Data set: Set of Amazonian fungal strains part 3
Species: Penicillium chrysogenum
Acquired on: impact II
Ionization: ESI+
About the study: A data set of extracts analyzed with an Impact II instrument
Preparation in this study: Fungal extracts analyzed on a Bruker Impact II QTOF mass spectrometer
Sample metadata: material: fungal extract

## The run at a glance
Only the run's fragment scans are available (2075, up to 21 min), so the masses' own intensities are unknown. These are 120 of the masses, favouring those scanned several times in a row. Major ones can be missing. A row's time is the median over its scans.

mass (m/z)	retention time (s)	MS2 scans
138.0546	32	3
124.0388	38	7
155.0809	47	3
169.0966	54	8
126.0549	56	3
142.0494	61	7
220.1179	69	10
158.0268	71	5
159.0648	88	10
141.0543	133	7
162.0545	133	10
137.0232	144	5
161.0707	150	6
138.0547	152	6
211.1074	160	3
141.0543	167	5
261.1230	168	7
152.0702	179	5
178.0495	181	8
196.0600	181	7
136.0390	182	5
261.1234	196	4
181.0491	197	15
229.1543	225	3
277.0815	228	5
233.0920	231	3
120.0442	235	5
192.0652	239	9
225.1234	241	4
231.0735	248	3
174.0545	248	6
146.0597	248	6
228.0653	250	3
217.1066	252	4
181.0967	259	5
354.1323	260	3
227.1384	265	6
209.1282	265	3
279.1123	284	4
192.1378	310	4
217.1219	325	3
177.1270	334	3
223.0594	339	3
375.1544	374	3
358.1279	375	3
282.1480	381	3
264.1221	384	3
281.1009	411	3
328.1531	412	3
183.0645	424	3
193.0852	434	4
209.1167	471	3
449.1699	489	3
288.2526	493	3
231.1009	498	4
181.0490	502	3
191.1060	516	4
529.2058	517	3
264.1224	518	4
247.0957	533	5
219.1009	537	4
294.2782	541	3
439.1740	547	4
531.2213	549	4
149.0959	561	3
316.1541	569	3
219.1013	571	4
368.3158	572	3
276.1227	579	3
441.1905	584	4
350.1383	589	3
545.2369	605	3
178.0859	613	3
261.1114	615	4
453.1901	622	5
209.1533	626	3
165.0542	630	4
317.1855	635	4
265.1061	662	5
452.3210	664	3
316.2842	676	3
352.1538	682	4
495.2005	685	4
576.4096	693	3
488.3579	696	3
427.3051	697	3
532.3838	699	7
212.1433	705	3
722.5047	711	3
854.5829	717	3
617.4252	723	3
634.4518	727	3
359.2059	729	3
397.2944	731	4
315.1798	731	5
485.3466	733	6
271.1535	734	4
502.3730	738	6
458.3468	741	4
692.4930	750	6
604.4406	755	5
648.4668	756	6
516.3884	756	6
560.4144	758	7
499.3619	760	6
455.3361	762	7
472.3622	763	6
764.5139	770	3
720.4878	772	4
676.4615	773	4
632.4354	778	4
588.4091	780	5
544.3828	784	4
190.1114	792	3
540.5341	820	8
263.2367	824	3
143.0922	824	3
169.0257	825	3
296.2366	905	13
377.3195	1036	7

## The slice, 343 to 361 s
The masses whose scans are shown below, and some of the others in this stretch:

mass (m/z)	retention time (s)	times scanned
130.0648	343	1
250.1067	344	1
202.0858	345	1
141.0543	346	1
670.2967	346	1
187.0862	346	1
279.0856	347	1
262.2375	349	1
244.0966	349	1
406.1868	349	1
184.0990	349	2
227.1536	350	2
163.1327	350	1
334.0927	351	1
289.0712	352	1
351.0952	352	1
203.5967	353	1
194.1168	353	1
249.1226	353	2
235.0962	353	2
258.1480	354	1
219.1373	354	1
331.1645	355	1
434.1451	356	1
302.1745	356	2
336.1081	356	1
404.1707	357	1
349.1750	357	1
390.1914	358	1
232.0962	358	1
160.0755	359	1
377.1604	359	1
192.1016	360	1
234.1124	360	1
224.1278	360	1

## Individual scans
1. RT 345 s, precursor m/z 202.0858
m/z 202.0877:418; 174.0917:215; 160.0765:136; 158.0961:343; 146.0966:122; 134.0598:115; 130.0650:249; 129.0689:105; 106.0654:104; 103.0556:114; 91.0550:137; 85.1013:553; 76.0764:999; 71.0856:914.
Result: Best ion formula, uncertain: C12H12NO2+. The call may need more than this one scan.

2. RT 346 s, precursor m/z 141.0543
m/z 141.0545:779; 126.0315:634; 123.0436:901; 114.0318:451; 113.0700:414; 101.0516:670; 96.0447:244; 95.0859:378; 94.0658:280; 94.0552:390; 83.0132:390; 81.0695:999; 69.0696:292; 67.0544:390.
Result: C7H9O3+; most likely C7H8O3 as [M+H]+. No structure assigned.
Peak assignments:
141.0545 = C7H9O3+ (precursor)
126.0315 = C6H6O3+•
123.0436 = C7H7O2+ (loss of H2O)
83.0132 = C4H3O2+ (loss of C3H6O)
69.0696 = C5H9+ (loss of C2O3)
67.0544 = C5H7+ (loss of C2H2O3)

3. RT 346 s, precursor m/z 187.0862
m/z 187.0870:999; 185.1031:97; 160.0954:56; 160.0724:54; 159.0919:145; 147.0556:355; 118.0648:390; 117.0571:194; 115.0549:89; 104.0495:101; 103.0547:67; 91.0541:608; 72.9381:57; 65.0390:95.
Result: C11H11N2O+; most likely C11H10N2O as [M+H]+. No structure assigned.
Peak assignments:
187.0870 = C11H11N2O+ (precursor)
159.0919 = C10H11N2+ (loss of CO)
147.0556 = C8H7N2O+ (loss of C3H4)
118.0648 = C8H8N+ (loss of C3H3NO)
117.0571 = C8H7N+•
115.0549 = C9H7+ (loss of C2H4N2O)
104.0495 = C7H6N+ (loss of C4H5NO)
103.0547 = C8H7+ (loss of C3H4N2O)
91.0541 = C7H7+ (loss of C4H4N2O)
65.0390 = C5H5+

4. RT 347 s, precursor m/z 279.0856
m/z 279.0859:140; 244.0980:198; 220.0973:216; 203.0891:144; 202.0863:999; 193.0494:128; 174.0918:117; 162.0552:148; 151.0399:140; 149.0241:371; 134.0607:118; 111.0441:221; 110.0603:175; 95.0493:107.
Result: Best ion formula, uncertain: C14H15O6+. Some main peaks are unassigned, so the spectrum may be mixed.

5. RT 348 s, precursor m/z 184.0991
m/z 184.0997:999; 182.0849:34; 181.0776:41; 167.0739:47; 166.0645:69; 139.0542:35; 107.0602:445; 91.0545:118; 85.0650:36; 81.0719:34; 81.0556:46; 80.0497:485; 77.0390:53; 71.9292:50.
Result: Best ion formula, uncertain: C8H15N3P+.

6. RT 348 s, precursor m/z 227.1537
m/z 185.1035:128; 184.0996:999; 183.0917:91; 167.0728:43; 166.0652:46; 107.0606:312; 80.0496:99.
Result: Likely N-Isopropyl-N-phenyl-p-phenylenediamine, CC(C)Nc1ccc(Nc2ccccc2)cc1 (C15H18N2, [M+H]+). Likely class: Organonitrogen compounds.
Peak assignments:
184.0996 = C12H12N2+•
183.0917 = C12H11N2+ (loss of C3H8)
107.0606 = C6H7N2+
80.0496 = C5H6N+
Chance of each structure for C15H18N2 [M+H]+:
N-Isopropyl-N-phenyl-p-phenylenediamine, CC(C)Nc1ccc(Nc2ccccc2)cc1, p=0.85
not listed, p=0.15

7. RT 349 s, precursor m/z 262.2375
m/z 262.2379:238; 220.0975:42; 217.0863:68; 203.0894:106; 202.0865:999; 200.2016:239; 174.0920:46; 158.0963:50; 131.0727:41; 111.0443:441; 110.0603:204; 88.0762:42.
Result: Best ion formula, uncertain: C14H32NO3+. A better scan would help confirm this.

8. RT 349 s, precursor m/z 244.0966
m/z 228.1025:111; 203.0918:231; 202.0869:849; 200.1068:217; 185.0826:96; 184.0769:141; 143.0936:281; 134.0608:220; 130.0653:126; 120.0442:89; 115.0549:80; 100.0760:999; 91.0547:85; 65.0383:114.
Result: Best ion formula, uncertain: C14H14NO3+.
Peak assignments:
202.0869 = C12H12NO2+ (loss of C2H2O)
200.1068 = C13H14NO+ (loss of CO2)
184.0769 = C12H10NO+ (loss of C2H4O2)
134.0608 = C8H8NO+
130.0653 = C9H8N+
120.0442 = C7H6NO+
115.0549 = C9H7+
91.0547 = C7H7+
65.0383 = C5H5+

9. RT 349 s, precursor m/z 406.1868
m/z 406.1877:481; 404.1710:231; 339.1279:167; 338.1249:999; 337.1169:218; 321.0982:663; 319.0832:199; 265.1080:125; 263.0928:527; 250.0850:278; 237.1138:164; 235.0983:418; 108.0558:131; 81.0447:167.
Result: Mass differences fit C5H8 to 338.1249. Low-mass fragments fit 81.0447 C4H5N2+. Tentative formulas, best first: C22H24N5O3+, score 0.32. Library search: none.

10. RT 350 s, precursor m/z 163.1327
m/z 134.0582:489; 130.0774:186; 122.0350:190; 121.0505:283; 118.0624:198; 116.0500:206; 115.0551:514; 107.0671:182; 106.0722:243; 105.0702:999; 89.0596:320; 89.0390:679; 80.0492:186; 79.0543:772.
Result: Best ion formula, uncertain: C8H19O3+.

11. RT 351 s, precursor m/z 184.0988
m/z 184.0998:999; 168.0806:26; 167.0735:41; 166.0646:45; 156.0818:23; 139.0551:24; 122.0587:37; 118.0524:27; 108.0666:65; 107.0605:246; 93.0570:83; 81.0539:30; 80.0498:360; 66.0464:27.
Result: Mass differences fit NH3 to 167.0735. Low-mass fragments fit 156.0818 C11H10N+, 107.0605 C6H7N2+, 80.0498 C5H6N+. No formula scored well. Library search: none.

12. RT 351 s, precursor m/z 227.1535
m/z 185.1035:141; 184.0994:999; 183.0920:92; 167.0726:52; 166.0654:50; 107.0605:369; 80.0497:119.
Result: Likely N-Isopropyl-N-phenyl-p-phenylenediamine, CC(C)Nc1ccc(Nc2ccccc2)cc1 (C15H18N2, [M+H]+). Likely class: Organonitrogen compounds.
Peak assignments:
184.0994 = C12H12N2+•
183.0920 = C12H11N2+ (loss of C3H8)
107.0605 = C6H7N2+
80.0497 = C5H6N+
Chance of each structure for C15H18N2 [M+H]+:
N-Isopropyl-N-phenyl-p-phenylenediamine, CC(C)Nc1ccc(Nc2ccccc2)cc1, p=0.85
not listed, p=0.15

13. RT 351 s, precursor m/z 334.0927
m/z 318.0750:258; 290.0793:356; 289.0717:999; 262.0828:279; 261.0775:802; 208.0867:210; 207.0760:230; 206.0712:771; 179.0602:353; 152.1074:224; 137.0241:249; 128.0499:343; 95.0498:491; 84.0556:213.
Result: Best ion formula, uncertain: C17H12N5O3+.
Peak assignments:
318.0750 = C17H10N4O3+•
290.0793 = C16H10N4O2+•
289.0717 = C16H9N4O2+ (loss of CH3NO)
261.0775 = C15H9N4O+ (loss of C2H3NO2)
208.0867 = C13H10N3+
206.0712 = C13H8N3+
179.0602 = C12H7N2+
137.0241 = C7H5O3+
128.0499 = C9H6N+

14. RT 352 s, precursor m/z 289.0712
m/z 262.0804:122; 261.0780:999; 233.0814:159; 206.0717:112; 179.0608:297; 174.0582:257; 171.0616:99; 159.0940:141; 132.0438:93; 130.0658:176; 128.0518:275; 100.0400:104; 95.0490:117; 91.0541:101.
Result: Best ion formula, uncertain: C16H9N4O2+.
Peak assignments:
261.0780 = C15H9N4O+ (loss of CO)
233.0814 = C14H9N4+ (loss of C2O2)
206.0717 = C13H8N3+ (loss of C3HNO2)
179.0608 = C12H7N2+
Chance of each structure for C16H8N4O2 [M+H]+:
O=c1nc2cc3[nH]c4c(=O)c5ccccc5c4[nH]c3cc2n1, p=0.18
not listed, p=0.82

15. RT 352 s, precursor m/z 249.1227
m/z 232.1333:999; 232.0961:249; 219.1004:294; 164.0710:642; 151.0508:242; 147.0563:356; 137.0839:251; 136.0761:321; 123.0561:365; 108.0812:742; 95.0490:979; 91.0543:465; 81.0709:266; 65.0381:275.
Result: Best ion formula, uncertain: C13H17N2O3+.
Peak assignments:
232.0961 = C13H14NO3+ (loss of NH3)
164.0710 = C9H10NO2+ (loss of C4H7NO)
151.0508 = C7H7N2O2+ (loss of C6H10O)
147.0563 = C8H7N2O+
137.0839 = C8H11NO+•
136.0761 = C8H10NO+
123.0561 = C6H7N2O+
108.0812 = C7H10N+
95.0490 = C6H7O+
91.0543 = C7H7+
81.0709 = C6H9+
65.0381 = C5H5+

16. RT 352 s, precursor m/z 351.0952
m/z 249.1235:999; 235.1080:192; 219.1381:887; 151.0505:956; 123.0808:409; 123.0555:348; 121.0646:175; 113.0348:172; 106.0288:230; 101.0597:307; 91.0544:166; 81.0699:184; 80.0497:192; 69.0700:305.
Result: Low-mass fragments fit 123.0808 C8H11O+, 91.0544 C7H7+, 81.0699 C6H9+, 80.0497 C5H6N+, 69.0700 C5H9+. No formula scored well. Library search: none.

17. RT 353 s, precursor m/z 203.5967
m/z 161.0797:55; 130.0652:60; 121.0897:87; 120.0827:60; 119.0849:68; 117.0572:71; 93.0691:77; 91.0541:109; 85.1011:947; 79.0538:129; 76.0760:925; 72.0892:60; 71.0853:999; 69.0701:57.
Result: No formula scored well. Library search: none.

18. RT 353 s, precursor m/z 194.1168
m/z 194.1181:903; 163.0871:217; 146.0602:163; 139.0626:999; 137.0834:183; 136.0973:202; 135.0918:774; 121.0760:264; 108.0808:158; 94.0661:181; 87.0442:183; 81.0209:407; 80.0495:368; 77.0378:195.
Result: C11H16NO2+; most likely C11H15NO2 as [M+H]+. No structure assigned.
Peak assignments:
194.1181 = C11H16NO2+ (precursor)
146.0602 = C9H8NO+
139.0626 = C7H9NO2+•
137.0834 = C8H11NO+•
108.0808 = C7H10N+ (loss of C4H6O2)
94.0661 = C6H8N+
87.0442 = C4H7O2+
81.0209 = C4H3NO+•
80.0495 = C5H6N+
77.0378 = C6H5+
Chance of each structure for C11H15NO2 [M+H]+:
4-(Butylamino)benzoic acid, CCCCNc1ccc(C(=O)O)cc1, p=0.08
Butyl 4-aminobenzoate, CCCCOC(=O)c1ccc(N)cc1, p=0.05
2-[(E)-but-2-enoxy]-5-methoxyaniline, CC=CCOc1ccc(OC)cc1N, p=0.04
not listed, p=0.83

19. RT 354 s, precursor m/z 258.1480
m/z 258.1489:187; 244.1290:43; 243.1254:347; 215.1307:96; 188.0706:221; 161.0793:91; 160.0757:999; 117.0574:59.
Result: C16H20NO2+; most likely C16H19NO2 as [M+H]+. No structure assigned.
Peak assignments:
258.1489 = C16H20NO2+ (precursor)
243.1254 = C15H17NO2+•
188.0706 = C11H10NO2+ (loss of C5H10)
160.0757 = C10H10NO+ (loss of C6H10O)
Chance of each structure for C16H19NO2 [M+H]+:
6-methoxy-2,2-dimethyl-1,3,4,10-tetrahydroacridin-9-one, COc1ccc2c(=O)c3c([nH]c2c1)CCC(C)(C)C3, p=0.20
7-methoxy-2,2-dimethyl-1,3,4,10-tetrahydroacridin-9-one, COc1ccc2[nH]c3c(c(=O)c2c1)CC(C)(C)CC3, p=0.18
7-methoxy-3,3-dimethyl-1,2,4,10-tetrahydroacridin-9-one, COc1ccc2[nH]c3c(c(=O)c2c1)CCC(C)(C)C3, p=0.15
5-methoxy-2,2-dimethyl-1,3,4,10-tetrahydroacridin-9-one, COc1cccc2c(=O)c3c([nH]c12)CCC(C)(C)C3, p=0.10
not listed, p=0.37

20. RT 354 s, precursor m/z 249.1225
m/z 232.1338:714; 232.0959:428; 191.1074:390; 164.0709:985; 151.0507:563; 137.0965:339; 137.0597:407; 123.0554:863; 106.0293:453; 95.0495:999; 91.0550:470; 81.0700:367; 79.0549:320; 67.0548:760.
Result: Best ion formula, uncertain: C13H17N2O3+.
Peak assignments:
232.0959 = C13H14NO3+ (loss of NH3)
191.1074 = C12H15O2+ (loss of CH2N2O)
164.0709 = C9H10NO2+ (loss of C4H7NO)
151.0507 = C7H7N2O2+ (loss of C6H10O)
137.0965 = C9H13O+
137.0597 = C8H9O2+
123.0554 = C6H7N2O+
106.0293 = C6H4NO+
95.0495 = C6H7O+
91.0550 = C7H7+
81.0700 = C6H9+
79.0549 = C6H7+
67.0548 = C5H7+

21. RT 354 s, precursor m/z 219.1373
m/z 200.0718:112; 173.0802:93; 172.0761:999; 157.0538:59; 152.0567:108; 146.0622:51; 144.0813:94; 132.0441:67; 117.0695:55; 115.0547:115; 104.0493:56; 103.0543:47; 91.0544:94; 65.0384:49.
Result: Best ion formula, uncertain: C14H19O2+. The call may need more than this one scan. Some main peaks are unassigned, so the spectrum may be mixed.

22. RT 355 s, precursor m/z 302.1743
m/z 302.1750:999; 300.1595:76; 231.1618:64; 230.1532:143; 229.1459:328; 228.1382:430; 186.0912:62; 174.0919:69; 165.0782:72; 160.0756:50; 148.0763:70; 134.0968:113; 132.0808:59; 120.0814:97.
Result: C18H24NO3+; most likely C18H23NO3 as [M+H]+. No structure assigned.
Peak assignments:
302.1750 = C18H24NO3+ (precursor)
231.1618 = C15H21NO+•
230.1532 = C15H20NO+ (loss of C3H4O2)
229.1459 = C15H19NO+•
228.1382 = C15H18NO+ (loss of C3H6O2)
186.0912 = C12H12NO+
174.0919 = C11H12NO+
165.0782 = C9H11NO2+•
160.0756 = C10H10NO+
148.0763 = C9H10NO+
134.0968 = C9H12N+
132.0808 = C9H10N+
120.0814 = C8H10N+

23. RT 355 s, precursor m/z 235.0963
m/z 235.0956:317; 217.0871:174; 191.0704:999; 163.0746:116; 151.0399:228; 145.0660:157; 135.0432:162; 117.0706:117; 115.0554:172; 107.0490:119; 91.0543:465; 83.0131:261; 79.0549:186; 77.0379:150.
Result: The ion is C13H15O4+.
Peak assignments:
235.0956 = C13H15O4+ (precursor)
217.0871 = C13H13O3+ (loss of H2O)
191.0704 = C11H11O3+ (loss of C2H4O)
163.0746 = C10H11O2+ (loss of C3H4O2)
151.0399 = C8H7O3+ (loss of C5H8O)
135.0432 = C8H7O2+
117.0706 = C9H9+
107.0490 = C7H7O+
91.0543 = C7H7+
83.0131 = C4H3O2+
79.0549 = C6H7+
77.0379 = C6H5+

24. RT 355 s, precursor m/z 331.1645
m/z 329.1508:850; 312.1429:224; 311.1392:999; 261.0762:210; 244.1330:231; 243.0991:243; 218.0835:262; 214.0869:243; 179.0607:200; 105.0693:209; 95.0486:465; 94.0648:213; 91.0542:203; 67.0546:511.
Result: Tentative formulas, best first: C18H23N2O4+, score 0.53. The first would be C18H22N2O4 as [M+H]+. Under C18H23N2O4+: peaks explained: 244.1330 C15H18NO2+, 214.0869 C13H12NO2+, 179.0607 C12H7N2+, 105.0693 C8H9+, 95.0486 C6H7O+, 94.0648 C6H8N+, 91.0542 C7H7+, 67.0546 C5H7+. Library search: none.

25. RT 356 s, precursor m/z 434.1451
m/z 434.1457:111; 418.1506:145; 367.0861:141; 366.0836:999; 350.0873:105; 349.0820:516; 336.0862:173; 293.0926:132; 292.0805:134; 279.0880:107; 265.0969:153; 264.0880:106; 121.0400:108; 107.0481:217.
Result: Mass differences fit C5H8 to 366.0836. No formula scored well. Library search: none.

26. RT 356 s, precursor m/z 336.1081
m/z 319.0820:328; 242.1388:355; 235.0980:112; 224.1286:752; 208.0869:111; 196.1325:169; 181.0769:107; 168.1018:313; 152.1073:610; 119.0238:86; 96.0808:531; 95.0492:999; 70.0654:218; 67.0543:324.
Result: Mass differences fit NH3 to 319.0820. Low-mass fragments fit 152.1073 C9H14NO+, 96.0808 C6H10N+, 70.0654 C4H8N+, 67.0543 C5H7+. No formula scored well. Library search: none.

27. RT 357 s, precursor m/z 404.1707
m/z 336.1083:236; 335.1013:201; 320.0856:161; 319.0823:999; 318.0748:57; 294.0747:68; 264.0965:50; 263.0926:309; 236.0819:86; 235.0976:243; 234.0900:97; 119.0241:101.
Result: Mass differences fit C5H8 to 336.1083. No formula scored well. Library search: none.

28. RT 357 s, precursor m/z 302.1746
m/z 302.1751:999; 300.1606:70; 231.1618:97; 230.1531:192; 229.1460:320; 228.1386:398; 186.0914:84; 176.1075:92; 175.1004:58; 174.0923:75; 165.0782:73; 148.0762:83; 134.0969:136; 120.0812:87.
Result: C18H24NO3+; most likely C18H23NO3 as [M+H]+. No structure assigned.
Peak assignments:
302.1751 = C18H24NO3+ (precursor)
231.1618 = C15H21NO+•
230.1531 = C15H20NO+ (loss of C3H4O2)
229.1460 = C15H19NO+•
228.1386 = C15H18NO+ (loss of C3H6O2)
186.0914 = C12H12NO+
176.1075 = C11H14NO+
174.0923 = C11H12NO+
165.0782 = C9H11NO2+•
148.0762 = C9H10NO+
134.0969 = C9H12N+
120.0812 = C8H10N+

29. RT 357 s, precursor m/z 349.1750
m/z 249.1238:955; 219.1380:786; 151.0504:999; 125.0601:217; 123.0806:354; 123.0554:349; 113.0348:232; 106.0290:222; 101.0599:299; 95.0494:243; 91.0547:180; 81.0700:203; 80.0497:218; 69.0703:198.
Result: Best ion formula, uncertain: C18H25N2O5+.
Peak assignments:
249.1238 = C13H17N2O3+
219.1380 = C14H19O2+
151.0504 = C7H7N2O2+
125.0601 = C7H9O2+
123.0806 = C8H11O+
123.0554 = C6H7N2O+
113.0348 = C4H5N2O2+
106.0290 = C6H4NO+
101.0599 = C5H9O2+
95.0494 = C6H7O+
91.0547 = C7H7+
81.0700 = C6H9+
80.0497 = C5H6N+
69.0703 = C5H9+

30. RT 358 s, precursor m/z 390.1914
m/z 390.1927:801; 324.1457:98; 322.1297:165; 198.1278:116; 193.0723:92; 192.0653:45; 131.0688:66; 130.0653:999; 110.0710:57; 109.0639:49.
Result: C22H24N5O2+; most likely C22H23N5O2 as [M+H]+. No structure assigned.
Peak assignments:
390.1927 = C22H24N5O2+ (precursor)
324.1457 = C17H18N5O2+ (loss of C5H6)
322.1297 = C17H16N5O2+ (loss of C5H8)
198.1278 = C14H16N+
193.0723 = C8H9N4O2+
130.0653 = C9H8N+
110.0710 = C5H8N3+
Chance of each structure for C22H23N5O2 [M+H]+:
Roquefortine C, C=CC(C)(C)C12CC3C(O)=NC(=Cc4cnc[nH]4)C(=O)N3C1Nc1ccccc12, p=0.34
CC(C)=CCn1cc(CC2NC(=O)C(=Cc3cnc[nH]3)NC2=O)c2ccccc21, p=0.10
not listed, p=0.56

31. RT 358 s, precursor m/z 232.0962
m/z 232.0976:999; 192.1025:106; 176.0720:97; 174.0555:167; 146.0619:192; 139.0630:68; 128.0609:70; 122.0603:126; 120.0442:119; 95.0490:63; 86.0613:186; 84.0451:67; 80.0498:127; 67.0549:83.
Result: Best ion formula, uncertain: C13H14NO3+.
Peak assignments:
232.0976 = C13H14NO3+ (precursor)
174.0555 = C10H8NO2+ (loss of C3H6O)
139.0630 = C7H9NO2+•
122.0603 = C7H8NO+
120.0442 = C7H6NO+
95.0490 = C6H7O+
84.0451 = C4H6NO+
80.0498 = C5H6N+
67.0549 = C5H7+

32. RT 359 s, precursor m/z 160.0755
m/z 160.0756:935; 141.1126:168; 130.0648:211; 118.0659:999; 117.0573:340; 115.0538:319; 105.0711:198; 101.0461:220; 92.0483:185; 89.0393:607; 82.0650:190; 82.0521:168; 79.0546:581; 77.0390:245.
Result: C10H10NO+; most likely C10H9NO as [M+H]+. No structure assigned.
Peak assignments:
160.0756 = C10H10NO+ (precursor)
130.0648 = C9H8N+ (loss of CH2O)
118.0659 = C8H8N+ (loss of C2H2O)
117.0573 = C8H7N+•
115.0538 = C9H7+ (loss of CH3NO)
89.0393 = C7H5+ (loss of C3H5NO)
79.0546 = C6H7+ (loss of C4H3NO)
77.0390 = C6H5+ (loss of C4H5NO)

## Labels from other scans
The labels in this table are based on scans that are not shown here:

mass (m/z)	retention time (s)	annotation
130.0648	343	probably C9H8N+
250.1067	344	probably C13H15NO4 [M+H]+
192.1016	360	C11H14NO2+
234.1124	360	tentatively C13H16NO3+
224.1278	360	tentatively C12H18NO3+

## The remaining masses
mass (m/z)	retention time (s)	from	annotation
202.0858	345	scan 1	tentatively C12H12NO2+
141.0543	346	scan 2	probably C7H8O3 [M+H]+
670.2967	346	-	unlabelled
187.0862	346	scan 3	probably C11H10N2O [M+H]+
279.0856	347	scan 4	tentatively C14H15O6+ (the spectrum may be mixed)
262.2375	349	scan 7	tentatively C14H32NO3+
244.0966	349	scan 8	tentatively C14H14NO3+
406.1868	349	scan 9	unlabelled
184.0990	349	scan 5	tentatively C8H15N3P+
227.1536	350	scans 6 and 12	likely N-Isopropyl-N-phenyl-p-phenylenediamine, C15H18N2 [M+H]+, usually a lab contaminant
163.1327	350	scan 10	tentatively C8H19O3+
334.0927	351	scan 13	tentatively C17H12N5O3+
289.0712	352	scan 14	tentatively C16H9N4O2+
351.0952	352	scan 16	unlabelled
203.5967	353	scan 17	unlabelled
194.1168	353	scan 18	probably C11H15NO2 [M+H]+
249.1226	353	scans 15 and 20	tentatively C13H17N2O3+
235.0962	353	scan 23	C13H15O4+
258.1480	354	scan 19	probably C16H19NO2 [M+H]+
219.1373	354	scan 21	tentatively C14H19O2+ (the spectrum may be mixed)
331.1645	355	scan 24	unlabelled
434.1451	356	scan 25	unlabelled
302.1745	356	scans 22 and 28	probably C18H23NO3 [M+H]+
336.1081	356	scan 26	unlabelled
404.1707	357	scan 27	unlabelled
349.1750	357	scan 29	tentatively C18H25N2O5+
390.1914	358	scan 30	probably C22H23N5O2 [M+H]+
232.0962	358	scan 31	tentatively C13H14NO3+
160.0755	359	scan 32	probably C10H9NO [M+H]+
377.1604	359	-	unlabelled